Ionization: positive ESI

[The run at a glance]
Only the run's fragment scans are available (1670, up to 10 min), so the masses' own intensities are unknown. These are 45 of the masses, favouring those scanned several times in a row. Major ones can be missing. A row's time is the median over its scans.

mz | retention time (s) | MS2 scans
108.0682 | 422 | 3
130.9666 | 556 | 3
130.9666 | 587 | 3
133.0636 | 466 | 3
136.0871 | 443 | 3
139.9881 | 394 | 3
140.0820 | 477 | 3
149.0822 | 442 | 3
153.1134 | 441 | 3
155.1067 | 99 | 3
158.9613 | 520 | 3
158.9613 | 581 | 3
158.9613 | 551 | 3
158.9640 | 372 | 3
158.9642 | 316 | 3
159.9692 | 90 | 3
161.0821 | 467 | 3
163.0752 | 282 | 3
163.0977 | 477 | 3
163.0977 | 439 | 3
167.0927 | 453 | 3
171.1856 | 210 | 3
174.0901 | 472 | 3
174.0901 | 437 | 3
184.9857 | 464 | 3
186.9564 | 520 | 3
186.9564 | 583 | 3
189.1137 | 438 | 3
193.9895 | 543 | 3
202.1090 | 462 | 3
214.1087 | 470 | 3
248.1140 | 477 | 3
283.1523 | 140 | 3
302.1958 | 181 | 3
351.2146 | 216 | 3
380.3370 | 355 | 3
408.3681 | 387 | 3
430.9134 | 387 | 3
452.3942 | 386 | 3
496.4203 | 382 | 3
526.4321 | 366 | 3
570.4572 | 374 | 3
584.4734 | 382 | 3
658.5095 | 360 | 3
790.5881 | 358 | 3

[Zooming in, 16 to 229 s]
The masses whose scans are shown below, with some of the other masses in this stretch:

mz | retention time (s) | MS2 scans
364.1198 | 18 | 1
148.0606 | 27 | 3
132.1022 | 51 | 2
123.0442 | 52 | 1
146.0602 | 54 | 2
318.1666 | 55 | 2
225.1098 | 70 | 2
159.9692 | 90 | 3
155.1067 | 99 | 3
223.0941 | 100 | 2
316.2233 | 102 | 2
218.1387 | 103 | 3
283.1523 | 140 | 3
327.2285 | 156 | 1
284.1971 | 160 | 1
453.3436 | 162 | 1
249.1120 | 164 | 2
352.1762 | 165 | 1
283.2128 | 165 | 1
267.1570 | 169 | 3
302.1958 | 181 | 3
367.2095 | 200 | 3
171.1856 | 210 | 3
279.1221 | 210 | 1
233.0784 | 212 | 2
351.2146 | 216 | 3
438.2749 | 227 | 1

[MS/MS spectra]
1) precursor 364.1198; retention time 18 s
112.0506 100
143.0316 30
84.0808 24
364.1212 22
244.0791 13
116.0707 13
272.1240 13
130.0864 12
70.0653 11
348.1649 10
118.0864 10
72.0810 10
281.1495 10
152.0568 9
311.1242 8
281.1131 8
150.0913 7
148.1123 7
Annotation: Ion formula probably C12H23NNaO10+. Another ion of the same compound would help confirm this. Confidence 0.83.

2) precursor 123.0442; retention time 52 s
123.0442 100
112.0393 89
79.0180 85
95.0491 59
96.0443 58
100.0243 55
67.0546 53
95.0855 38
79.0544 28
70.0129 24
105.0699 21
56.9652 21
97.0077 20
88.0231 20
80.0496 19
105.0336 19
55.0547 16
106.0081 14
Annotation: Precursor loses H2O to 105.0336, CO to 95.0491, CO2 to 79.0544. Assigned product ions: 95.0491 C6H7O+, 79.0180 C5H3O+, 67.0546 C5H7+. Ion formula C7H7O2+; adduct and structure open. May be an in-source fragment.

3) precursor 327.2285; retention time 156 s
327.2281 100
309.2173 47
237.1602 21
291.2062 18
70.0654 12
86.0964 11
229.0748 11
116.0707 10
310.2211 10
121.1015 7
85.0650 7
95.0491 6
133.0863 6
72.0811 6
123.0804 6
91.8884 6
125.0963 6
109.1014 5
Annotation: Ion formula probably C17H31N2O4+. Another ion of the same compound would help confirm this. Confidence 0.74.

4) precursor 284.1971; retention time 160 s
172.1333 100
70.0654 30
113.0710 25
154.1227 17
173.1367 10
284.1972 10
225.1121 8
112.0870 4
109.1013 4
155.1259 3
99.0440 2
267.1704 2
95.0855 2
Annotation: Peaks explained: 172.1333 C9H18NO2+, 70.0654 C4H8N+. Ion formula probably C14H26N3O3+. Confidence 0.77.

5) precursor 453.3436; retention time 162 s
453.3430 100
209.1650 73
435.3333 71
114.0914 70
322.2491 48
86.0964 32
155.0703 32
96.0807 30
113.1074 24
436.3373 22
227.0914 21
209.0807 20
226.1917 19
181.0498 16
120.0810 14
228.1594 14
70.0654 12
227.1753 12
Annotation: Ion formula C24H45N4O4+; adduct and structure open. Confidence 0.95. Likely class: Lactams.

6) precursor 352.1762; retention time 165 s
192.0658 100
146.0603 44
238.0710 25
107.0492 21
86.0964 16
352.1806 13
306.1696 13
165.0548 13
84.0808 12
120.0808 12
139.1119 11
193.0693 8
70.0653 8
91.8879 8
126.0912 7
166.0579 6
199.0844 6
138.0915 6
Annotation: Likely formula C18H25NO6 ([M+H]+, ion C18H26NO6+). Confidence 0.90. Likely class: Carboxylic acids and derivatives.

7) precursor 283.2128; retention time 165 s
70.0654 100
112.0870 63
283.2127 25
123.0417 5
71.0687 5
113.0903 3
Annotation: Ion C14H27N4O2+; neutral C14H26N4O2, RDBE 4; structure open.

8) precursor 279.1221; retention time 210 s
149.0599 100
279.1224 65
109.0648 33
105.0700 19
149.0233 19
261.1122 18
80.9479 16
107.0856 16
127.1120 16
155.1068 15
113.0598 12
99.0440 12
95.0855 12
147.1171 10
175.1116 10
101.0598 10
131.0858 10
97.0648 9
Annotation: Ion formula C15H19O5+; adduct and structure open. Confidence 0.94.

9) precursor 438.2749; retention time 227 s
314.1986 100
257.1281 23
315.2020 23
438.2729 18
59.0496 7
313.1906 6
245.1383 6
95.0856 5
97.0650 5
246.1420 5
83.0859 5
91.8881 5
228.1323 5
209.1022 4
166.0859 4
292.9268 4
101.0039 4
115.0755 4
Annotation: Ion formula probably C26H36N3O3+. Confidence 0.61.

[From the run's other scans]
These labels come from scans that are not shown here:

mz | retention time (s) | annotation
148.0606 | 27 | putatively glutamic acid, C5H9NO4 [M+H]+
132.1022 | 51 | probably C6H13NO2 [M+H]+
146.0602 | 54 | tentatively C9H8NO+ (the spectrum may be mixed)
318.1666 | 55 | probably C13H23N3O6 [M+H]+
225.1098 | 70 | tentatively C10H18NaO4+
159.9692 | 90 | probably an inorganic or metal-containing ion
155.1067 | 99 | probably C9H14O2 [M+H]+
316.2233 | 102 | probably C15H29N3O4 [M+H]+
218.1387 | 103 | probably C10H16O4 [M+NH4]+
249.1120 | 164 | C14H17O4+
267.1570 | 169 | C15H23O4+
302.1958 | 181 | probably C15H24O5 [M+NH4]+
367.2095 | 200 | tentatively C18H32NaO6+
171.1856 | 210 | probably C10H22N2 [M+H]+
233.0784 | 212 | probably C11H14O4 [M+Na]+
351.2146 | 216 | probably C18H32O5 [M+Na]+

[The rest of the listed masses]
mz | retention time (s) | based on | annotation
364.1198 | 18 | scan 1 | tentatively C12H23NNaO10+
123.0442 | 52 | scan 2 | probably C7H7O2+
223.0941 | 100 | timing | probably [M+Na]+ of the molecule that gives 218.1387 (C10H16O4)
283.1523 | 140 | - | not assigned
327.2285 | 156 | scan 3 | tentatively C17H31N2O4+
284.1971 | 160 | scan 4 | tentatively C14H26N3O3+
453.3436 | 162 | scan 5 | C24H45N4O4+
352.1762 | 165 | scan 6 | probably C18H25NO6 [M+H]+
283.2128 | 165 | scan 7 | C14H27N4O2+
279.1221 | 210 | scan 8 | C15H19O5+
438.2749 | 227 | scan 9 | tentatively C26H36N3O3+

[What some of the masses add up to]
- At 103 s, 2 masses probably come from one molecule, C10H16O4: 218.1387 [M+NH4]+ and 223.0941 [M+Na]+.